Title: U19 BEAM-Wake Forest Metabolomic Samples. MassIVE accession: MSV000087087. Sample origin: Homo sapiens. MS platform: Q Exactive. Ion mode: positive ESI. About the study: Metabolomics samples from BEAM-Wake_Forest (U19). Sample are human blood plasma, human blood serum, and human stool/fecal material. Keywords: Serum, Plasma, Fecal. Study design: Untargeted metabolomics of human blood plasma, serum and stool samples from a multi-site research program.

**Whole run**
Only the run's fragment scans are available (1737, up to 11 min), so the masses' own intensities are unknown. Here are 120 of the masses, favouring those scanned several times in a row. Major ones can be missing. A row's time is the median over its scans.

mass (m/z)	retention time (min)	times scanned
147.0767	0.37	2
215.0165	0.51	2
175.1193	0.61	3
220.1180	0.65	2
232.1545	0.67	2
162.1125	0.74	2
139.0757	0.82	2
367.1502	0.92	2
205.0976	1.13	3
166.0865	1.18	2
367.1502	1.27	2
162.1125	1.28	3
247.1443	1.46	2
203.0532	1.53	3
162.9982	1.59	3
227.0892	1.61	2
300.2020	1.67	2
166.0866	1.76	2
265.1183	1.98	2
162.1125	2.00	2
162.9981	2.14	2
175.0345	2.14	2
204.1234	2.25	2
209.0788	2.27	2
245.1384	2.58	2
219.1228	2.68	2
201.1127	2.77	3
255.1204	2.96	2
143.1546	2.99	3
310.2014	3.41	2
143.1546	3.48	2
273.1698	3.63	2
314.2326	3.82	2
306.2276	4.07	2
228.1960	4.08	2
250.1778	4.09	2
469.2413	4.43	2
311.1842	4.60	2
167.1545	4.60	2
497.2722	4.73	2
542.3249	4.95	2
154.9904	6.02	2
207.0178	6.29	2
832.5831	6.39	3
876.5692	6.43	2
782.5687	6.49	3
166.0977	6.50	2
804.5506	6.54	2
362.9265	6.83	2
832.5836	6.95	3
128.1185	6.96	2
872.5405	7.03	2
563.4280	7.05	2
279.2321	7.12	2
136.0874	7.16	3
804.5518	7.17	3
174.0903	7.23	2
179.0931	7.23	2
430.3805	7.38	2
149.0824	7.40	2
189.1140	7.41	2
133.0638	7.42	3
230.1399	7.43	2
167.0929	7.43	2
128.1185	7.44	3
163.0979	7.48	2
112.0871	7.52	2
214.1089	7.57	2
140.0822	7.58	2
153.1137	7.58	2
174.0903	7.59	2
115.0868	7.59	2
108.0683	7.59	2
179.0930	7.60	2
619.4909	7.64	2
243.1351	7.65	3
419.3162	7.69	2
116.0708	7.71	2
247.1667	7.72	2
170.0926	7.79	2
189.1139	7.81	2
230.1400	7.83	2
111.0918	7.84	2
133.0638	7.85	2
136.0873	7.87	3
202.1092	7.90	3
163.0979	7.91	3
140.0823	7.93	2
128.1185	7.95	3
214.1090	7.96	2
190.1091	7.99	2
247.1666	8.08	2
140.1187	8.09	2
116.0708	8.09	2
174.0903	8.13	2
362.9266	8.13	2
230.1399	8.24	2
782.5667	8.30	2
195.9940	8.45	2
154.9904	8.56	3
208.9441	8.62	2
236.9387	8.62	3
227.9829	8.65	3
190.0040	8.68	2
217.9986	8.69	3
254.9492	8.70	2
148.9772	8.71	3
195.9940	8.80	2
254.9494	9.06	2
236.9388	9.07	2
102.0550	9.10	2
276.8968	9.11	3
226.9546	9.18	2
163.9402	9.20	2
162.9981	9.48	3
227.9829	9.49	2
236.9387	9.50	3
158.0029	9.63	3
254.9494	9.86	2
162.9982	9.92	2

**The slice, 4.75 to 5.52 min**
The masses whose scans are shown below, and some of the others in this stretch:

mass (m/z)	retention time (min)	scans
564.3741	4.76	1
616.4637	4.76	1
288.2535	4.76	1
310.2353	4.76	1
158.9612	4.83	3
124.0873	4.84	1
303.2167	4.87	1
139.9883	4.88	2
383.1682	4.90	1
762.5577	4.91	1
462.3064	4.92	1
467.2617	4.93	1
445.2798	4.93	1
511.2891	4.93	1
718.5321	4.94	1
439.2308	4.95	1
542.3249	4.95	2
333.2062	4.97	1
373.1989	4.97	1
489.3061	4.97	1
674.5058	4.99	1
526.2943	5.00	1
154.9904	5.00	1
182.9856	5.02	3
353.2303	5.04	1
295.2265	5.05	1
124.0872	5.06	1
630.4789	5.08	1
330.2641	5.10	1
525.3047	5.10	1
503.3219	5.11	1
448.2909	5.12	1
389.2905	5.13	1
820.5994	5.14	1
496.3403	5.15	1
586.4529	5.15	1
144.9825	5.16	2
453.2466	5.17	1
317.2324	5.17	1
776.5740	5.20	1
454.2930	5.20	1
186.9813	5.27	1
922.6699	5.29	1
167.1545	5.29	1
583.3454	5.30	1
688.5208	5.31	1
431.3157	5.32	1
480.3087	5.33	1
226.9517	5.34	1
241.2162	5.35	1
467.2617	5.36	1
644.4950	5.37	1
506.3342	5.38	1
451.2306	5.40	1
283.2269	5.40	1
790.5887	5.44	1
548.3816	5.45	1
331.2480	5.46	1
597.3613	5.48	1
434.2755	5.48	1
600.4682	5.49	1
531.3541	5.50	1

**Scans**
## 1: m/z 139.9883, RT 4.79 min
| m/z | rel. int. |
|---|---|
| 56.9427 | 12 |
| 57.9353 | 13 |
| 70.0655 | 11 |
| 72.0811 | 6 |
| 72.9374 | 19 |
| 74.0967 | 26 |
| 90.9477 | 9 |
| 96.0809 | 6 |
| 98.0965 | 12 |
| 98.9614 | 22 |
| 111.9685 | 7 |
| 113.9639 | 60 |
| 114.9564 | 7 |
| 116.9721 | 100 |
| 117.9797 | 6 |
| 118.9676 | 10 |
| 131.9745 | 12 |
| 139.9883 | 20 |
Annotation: Likely inorganic or metal-containing ion.

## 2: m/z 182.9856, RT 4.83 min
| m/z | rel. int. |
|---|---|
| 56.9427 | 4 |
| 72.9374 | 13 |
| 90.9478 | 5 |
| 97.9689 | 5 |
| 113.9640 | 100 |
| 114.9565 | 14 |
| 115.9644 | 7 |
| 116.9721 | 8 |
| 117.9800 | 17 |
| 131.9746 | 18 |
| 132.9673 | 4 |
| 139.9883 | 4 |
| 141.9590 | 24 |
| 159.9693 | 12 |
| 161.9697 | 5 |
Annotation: Likely inorganic or metal-containing ion.

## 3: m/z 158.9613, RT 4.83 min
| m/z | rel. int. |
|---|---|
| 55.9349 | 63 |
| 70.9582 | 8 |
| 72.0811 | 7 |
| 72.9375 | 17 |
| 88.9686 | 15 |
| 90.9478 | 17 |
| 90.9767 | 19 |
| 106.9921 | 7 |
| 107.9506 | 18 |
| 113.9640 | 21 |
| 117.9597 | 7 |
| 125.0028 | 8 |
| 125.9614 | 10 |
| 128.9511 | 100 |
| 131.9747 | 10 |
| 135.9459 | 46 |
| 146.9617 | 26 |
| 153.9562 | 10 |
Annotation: Likely salt cluster ion.

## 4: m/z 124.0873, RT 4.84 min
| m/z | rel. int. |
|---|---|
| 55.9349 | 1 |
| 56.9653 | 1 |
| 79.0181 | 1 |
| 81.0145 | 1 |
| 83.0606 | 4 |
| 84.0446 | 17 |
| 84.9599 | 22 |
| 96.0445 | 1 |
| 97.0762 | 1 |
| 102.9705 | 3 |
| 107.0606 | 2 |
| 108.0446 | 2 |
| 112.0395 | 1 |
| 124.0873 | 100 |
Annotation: Ion formula probably C6H10N3+. This spectrum alone may not be enough to confirm it.

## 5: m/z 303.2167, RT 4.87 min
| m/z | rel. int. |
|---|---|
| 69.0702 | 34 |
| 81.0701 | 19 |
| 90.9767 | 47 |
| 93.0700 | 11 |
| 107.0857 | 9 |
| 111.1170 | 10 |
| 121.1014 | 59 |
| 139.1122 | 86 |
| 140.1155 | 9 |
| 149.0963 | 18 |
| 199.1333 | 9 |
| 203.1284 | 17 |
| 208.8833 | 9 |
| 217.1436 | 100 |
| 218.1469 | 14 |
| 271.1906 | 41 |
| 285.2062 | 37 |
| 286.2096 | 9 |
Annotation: Ion C16H31O5+, likely [M+H]+ of C16H30O5; structure open.
Chance of each structure for C16H30O5 [M+H]+:
0.11 COC(=O)CCCCCCCCC(=O)OCC(C)(C)CO (in silico)
0.89 something else

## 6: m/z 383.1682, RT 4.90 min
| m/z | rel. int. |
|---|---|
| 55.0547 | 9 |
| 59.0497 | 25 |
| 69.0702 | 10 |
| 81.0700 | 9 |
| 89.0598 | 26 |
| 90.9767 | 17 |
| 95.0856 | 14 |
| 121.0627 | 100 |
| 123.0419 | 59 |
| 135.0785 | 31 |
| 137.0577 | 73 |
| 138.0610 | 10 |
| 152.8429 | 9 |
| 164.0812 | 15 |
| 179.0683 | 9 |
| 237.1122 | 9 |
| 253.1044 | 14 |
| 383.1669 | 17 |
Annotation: Low-mass fragments fit 95.0856 C7H11+, 89.0598 C4H9O2+, 69.0702 C5H9+, 59.0497 C3H7O+, 55.0547 C4H7+. Ranked ion formulas (unconfirmed): C17H28NaO8+ 0.20. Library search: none.

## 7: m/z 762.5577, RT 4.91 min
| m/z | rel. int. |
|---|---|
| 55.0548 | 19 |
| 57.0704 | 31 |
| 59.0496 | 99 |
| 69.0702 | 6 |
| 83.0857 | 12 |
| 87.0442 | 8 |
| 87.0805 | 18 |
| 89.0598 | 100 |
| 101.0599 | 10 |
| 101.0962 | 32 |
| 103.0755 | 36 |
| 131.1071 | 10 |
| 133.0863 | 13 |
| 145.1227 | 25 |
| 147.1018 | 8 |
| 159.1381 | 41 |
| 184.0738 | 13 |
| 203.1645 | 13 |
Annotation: Ion formula probably C37H80NO14+. Likely class: Organooxygen compounds.

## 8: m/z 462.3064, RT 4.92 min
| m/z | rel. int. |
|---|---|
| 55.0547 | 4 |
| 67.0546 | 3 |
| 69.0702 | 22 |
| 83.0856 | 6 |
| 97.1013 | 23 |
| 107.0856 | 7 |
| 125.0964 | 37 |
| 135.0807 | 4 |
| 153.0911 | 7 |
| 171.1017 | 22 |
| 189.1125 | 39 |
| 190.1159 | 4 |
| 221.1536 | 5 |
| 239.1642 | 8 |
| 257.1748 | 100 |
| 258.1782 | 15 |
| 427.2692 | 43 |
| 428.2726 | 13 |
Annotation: Ion C23H44NO8+, likely [M+NH4]+ of C23H40O8; structure open.
Chance of each structure for C23H40O8 [M+NH4]+:
0.13 CC(C)(COC(=O)CCCCCCCC(=O)O)COC(=O)CCCCCCCC(=O)O (in silico)
0.03 O=C(O)CCCCCCCC(=O)OCCCCCOC(=O)CCCCCCCC(=O)O (in silico)
0.84 something else

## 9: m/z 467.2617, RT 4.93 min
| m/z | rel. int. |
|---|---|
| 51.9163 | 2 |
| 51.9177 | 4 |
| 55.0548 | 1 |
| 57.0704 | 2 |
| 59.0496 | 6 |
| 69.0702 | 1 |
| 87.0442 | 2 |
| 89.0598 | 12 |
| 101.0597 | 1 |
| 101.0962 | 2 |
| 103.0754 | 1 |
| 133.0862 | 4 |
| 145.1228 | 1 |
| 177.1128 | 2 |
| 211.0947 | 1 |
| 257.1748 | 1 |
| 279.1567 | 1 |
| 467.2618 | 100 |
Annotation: Comes out with scan 8, and the two masses fit one molecule, C23H40O8, as [M+NH4]+ there and [M+Na]+ here. So this ion is probably C23H40NaO8+.

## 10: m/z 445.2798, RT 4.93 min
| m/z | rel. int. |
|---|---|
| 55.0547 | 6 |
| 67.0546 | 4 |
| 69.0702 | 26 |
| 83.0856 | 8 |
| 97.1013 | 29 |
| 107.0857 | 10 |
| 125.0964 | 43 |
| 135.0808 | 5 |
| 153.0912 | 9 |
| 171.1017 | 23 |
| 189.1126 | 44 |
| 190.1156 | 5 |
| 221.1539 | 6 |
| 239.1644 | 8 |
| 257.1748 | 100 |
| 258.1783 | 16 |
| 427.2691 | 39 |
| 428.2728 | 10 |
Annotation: Elutes with scan 8, and together they fit one molecule, C23H40O8, as [M+NH4]+ there and [M+H]+ here. So this ion is probably C23H41O8+.
Chance of each structure for C23H40O8 [M+H]+:
0.14 CC(C)(COC(=O)CCCCCCCC(=O)O)COC(=O)CCCCCCCC(=O)O (in silico)
0.86 something else

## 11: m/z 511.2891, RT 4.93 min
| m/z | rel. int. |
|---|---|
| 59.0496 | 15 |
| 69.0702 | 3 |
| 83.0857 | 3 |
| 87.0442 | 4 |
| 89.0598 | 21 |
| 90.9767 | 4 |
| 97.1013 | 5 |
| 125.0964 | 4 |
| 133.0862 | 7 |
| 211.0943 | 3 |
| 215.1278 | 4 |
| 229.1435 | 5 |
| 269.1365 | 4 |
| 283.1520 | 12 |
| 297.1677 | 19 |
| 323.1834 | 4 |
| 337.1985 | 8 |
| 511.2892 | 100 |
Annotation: Ion C25H44NaO9+, likely [M+Na]+ of C25H44O9; structure open. Another ion of the same compound would help confirm this.

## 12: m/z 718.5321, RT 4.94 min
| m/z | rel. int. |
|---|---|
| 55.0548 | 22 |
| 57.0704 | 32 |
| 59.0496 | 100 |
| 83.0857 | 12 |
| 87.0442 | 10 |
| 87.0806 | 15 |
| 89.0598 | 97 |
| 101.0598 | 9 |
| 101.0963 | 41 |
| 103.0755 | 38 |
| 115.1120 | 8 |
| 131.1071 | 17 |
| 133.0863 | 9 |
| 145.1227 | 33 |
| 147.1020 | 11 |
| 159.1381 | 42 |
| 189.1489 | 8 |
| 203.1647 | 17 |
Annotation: Ion C35H76NO13+, likely [M+NH4]+ of C35H72O13; structure open. Likely class: Organooxygen compounds.

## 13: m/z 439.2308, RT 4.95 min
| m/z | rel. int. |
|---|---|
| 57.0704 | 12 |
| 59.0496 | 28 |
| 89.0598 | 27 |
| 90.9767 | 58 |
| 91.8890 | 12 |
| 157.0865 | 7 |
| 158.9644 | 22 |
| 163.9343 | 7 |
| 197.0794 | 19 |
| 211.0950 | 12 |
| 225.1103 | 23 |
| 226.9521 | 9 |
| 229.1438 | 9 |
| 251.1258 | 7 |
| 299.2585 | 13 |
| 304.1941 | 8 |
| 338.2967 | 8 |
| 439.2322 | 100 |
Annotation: Low-mass fragments fit 157.0865 C8H13O3+, 89.0598 C4H9O2+, 59.0496 C3H7O+. No formula scored well. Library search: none.

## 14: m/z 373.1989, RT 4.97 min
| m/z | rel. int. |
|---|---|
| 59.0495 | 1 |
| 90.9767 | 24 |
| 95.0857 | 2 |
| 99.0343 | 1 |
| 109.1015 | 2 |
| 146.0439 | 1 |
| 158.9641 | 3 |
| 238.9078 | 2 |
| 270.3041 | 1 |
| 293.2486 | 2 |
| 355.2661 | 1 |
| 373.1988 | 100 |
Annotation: Ion formula probably C20H30NaO5+. Another ion of the same compound would help confirm this.

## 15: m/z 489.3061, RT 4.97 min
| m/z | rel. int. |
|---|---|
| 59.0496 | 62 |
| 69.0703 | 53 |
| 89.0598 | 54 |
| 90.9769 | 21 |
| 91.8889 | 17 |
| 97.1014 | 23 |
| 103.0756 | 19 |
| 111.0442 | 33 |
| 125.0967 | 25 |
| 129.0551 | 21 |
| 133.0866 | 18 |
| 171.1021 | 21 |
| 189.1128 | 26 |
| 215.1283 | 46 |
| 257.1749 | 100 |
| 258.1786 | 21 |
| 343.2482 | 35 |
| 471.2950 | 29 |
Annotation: Comes out with scan 11, and the two masses fit one molecule, C25H44O9, as [M+Na]+ there and [M+H]+ here. That would make the ion C25H45O9+.

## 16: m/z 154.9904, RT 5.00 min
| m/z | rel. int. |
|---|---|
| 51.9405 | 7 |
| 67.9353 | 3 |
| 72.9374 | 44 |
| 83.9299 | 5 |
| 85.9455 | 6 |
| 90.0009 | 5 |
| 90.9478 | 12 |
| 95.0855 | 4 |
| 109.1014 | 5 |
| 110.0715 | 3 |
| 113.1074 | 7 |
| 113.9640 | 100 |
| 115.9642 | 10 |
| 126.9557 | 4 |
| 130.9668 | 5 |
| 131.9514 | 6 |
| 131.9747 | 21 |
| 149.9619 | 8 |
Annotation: Likely inorganic or metal-containing ion.

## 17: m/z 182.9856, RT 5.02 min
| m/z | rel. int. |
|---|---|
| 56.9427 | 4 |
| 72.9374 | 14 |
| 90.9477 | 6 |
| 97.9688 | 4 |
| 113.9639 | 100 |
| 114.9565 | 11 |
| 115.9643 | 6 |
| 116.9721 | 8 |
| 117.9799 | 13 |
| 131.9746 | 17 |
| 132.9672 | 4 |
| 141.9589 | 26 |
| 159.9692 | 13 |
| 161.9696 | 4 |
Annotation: Likely inorganic or metal-containing ion.

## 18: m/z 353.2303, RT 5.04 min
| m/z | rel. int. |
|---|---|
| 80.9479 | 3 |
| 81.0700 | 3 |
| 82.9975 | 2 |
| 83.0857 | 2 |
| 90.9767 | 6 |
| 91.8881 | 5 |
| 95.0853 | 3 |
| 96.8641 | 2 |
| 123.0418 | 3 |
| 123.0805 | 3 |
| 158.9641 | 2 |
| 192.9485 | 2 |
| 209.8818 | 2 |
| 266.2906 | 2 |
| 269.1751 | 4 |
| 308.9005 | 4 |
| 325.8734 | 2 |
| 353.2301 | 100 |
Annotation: Ion formula probably C18H34NaO5+. Another ion of the same compound would help confirm this.

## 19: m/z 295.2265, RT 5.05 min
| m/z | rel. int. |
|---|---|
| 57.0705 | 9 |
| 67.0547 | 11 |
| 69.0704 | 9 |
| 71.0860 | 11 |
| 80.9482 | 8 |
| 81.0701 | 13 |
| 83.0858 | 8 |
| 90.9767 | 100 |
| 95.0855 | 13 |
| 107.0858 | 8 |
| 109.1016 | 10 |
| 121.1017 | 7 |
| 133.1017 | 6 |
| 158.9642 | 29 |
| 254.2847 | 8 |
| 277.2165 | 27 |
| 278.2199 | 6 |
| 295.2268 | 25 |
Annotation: Losses from the precursor: H2O to 277.2165. Ion C18H31O3+, likely [M+H]+ of C18H30O3; structure open. Some main peaks are unassigned, so the spectrum may be mixed.

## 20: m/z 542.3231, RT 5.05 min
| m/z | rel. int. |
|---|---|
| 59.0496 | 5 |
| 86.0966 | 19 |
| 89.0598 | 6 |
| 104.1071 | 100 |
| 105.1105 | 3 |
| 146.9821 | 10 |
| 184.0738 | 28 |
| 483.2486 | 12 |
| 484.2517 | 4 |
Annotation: Likely the lipid LPC 20:5 (C28H48NO7P, [M+H]+).

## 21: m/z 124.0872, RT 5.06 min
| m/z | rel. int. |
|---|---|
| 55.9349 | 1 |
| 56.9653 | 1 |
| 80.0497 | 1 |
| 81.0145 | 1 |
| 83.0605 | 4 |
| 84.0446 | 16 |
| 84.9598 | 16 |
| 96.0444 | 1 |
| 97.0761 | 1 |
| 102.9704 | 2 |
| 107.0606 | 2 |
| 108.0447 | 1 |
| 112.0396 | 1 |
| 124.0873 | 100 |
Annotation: Losses from the precursor: NH3 to 107.0606. Ion formula probably C6H10N3+. This spectrum alone may not be enough to confirm it.

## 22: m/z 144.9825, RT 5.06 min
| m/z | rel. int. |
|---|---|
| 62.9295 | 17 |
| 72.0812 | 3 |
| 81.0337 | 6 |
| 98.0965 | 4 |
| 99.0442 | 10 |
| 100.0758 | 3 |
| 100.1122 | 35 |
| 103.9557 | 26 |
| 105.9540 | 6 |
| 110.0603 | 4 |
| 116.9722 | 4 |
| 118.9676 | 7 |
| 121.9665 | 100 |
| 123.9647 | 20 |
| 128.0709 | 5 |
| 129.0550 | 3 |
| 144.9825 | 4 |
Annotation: Likely inorganic or metal-containing ion. This scan alone may not settle the call.

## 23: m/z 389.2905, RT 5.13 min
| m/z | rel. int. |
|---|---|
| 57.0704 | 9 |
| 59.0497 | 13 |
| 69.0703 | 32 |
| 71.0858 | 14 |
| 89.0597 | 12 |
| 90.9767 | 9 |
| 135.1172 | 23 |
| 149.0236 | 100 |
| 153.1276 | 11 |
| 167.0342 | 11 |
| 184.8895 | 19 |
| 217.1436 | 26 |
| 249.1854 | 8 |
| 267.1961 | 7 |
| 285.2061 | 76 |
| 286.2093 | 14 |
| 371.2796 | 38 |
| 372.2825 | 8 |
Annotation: Losses from the precursor: H2O to 371.2796. Ion C21H41O6+, likely [M+H]+ of C21H40O6; structure open.

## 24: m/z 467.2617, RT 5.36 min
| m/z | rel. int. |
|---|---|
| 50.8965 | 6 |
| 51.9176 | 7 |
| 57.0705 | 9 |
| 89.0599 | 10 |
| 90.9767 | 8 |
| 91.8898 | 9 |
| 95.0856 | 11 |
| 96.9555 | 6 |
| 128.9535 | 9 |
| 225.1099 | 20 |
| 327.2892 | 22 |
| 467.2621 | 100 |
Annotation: Ion formula probably C23H40NaO8+. Another ion of the same compound would help confirm this.

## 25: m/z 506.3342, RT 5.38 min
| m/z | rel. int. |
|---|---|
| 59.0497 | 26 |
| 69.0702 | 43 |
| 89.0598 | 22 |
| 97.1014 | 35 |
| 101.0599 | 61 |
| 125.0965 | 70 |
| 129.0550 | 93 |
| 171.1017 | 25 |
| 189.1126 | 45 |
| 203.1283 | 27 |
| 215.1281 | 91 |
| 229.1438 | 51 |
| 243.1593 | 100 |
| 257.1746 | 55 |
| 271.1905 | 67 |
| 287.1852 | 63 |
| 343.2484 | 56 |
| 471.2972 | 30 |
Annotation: Losses from the precursor: H2O + NH3 to 471.2972. Ion formula probably C25H48NO9+. This scan alone may not settle the call.

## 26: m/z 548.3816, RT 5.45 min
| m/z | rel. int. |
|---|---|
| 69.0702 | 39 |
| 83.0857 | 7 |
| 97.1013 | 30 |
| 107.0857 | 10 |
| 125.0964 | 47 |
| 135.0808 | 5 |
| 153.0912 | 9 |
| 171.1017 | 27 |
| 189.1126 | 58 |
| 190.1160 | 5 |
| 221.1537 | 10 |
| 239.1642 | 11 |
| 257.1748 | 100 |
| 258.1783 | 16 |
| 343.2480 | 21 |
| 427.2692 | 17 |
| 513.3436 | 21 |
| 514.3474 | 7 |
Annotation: Ion C28H54NO9+, likely [M+NH4]+ of C28H50O9; structure open.

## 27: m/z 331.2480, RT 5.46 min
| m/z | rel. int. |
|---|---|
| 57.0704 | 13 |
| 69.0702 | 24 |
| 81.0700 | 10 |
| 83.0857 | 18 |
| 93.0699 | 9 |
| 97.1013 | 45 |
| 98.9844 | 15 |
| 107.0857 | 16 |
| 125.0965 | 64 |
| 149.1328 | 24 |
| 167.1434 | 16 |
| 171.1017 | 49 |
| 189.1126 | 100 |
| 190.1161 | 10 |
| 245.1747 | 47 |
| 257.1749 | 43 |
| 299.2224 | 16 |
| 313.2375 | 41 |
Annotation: Losses from the precursor: H2O to 313.2375, CH4O to 299.2224. [M+H]+ of C18H34O5; a weak lead is 1-O-butyl 12-O-(2-hydroxyethyl) dodecanedioate, CCCCOC(=O)CCCCCCCCCCC(=O)OCCO or something close to it. Likely class: Fatty Acyls.

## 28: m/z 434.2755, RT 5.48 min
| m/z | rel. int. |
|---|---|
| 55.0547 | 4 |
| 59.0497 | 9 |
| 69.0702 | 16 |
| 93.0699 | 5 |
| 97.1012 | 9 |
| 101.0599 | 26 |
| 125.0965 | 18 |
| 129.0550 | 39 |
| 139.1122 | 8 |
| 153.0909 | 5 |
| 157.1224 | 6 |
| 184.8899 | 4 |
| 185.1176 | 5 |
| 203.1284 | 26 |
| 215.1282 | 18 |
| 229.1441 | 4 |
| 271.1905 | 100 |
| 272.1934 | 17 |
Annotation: Low-mass fragments fit 129.0550 C6H9O3+, 125.0965 C8H13O+, 101.0599 C5H9O2+, 97.1012 C7H13+, 69.0702 C5H9+. Ranked ion formulas (unconfirmed): C21H40NO8+ 0.73. The first would be C21H36O8 as [M+NH4]+. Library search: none.

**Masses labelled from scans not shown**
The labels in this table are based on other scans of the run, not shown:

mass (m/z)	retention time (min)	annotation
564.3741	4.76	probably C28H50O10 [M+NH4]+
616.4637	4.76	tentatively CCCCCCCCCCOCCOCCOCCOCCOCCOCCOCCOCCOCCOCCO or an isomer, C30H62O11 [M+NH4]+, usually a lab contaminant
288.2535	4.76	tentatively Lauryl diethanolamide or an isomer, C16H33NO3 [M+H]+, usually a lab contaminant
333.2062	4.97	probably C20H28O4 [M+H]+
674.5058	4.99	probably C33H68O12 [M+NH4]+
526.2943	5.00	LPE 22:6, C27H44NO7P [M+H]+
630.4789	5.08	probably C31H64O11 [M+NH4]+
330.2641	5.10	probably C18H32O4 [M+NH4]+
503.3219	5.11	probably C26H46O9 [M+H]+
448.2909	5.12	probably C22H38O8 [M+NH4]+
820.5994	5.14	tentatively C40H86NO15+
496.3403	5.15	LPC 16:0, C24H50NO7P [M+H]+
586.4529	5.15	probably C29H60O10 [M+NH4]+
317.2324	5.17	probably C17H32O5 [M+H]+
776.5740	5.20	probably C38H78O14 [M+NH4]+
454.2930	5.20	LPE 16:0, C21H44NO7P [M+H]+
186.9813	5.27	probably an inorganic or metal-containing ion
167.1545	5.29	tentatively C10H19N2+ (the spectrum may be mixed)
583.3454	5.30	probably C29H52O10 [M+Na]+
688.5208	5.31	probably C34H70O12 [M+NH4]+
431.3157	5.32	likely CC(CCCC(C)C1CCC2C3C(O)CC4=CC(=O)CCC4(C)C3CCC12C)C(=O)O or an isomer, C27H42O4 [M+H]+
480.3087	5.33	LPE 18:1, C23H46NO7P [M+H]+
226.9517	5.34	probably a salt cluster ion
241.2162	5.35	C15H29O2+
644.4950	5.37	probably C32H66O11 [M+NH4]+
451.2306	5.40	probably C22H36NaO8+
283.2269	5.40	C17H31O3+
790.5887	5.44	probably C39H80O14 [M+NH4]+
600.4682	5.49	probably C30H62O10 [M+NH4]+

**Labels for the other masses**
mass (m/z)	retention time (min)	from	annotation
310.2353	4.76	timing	probably [M+Na]+ of the molecule that gives 288.2535 (tentatively Lauryl diethanolamide or an isomer), usually a lab contaminant
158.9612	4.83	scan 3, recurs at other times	probably a salt cluster ion (perhaps background, or a peak's tail)
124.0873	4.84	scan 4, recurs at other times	tentatively C6H10N3+ (perhaps background, or a peak's tail)
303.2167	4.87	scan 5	probably C16H30O5 [M+H]+
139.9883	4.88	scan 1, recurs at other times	probably an inorganic or metal-containing ion (perhaps background, or a peak's tail)
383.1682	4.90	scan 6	unknown
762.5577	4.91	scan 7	tentatively C37H80NO14+
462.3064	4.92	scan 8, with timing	probably [M+NH4]+ of the molecule that gives 445.2798 (C23H40O8)
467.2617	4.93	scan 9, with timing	probably [M+Na]+ of the molecule that gives 445.2798 (C23H40O8)
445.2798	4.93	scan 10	probably C23H40O8 [M+H]+
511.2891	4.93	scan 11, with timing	probably [M+Na]+ of the molecule that gives 489.3061 (C25H44O9)
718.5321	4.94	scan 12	probably C35H72O13 [M+NH4]+
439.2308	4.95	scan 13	unknown
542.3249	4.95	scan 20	likely LPC 20:5, C28H48NO7P [M+H]+
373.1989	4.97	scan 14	tentatively C20H30NaO5+
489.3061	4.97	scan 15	probably C25H44O9 [M+H]+
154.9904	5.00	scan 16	probably an inorganic or metal-containing ion
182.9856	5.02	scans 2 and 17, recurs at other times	probably an inorganic or metal-containing ion (perhaps background, or a peak's tail)
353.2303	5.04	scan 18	tentatively C18H34NaO5+
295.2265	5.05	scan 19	probably C18H30O3 [M+H]+ (the spectrum may be mixed)
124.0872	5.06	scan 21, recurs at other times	tentatively C6H10N3+ (perhaps background, or a peak's tail)
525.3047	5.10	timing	probably [M+Na]+ of the molecule that gives 503.3219 (C26H46O9)
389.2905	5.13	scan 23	probably C21H40O6 [M+H]+
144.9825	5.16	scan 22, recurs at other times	probably an inorganic or metal-containing ion (perhaps background, or a peak's tail)
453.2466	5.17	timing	probably [M+Na]+ of the molecule that gives 448.2909 (C22H38O8)
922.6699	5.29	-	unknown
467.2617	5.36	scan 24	tentatively C23H40NaO8+
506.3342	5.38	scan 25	tentatively C25H48NO9+
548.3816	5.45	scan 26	probably C28H50O9 [M+NH4]+
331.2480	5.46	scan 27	tentatively 1-O-butyl 12-O-(2-hydroxyethyl) dodecanedioate or an isomer, C18H34O5 [M+H]+
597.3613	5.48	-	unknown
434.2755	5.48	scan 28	unknown
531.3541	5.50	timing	probably [M+H]+ of the molecule that gives 548.3816 (C28H50O9)

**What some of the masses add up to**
- At 4.76 min, 2 masses probably come from one molecule, tentatively Lauryl diethanolamide or an isomer (C16H33NO3), usually a lab contaminant: 288.2535 [M+H]+ and 310.2353 [M+Na]+.
- At 4.93 min, 3 masses probably come from one molecule, C23H40O8: 445.2798 [M+H]+, 467.2617 [M+Na]+ and 462.3064 [M+NH4]+.
- At 4.97 min, 2 masses probably come from one molecule, C25H44O9: 489.3061 [M+H]+ and 511.2891 [M+Na]+.
- At 5.11 min, 2 masses probably come from one molecule, C26H46O9: 503.3219 [M+H]+ and 525.3047 [M+Na]+.
- At 5.12 min, 2 masses probably come from one molecule, C22H38O8: 448.2909 [M+NH4]+ and 453.2466 [M+Na]+.
- At 5.45 min, 2 masses probably come from one molecule, C28H50O9: 548.3816 [M+NH4]+ and 531.3541 [M+H]+.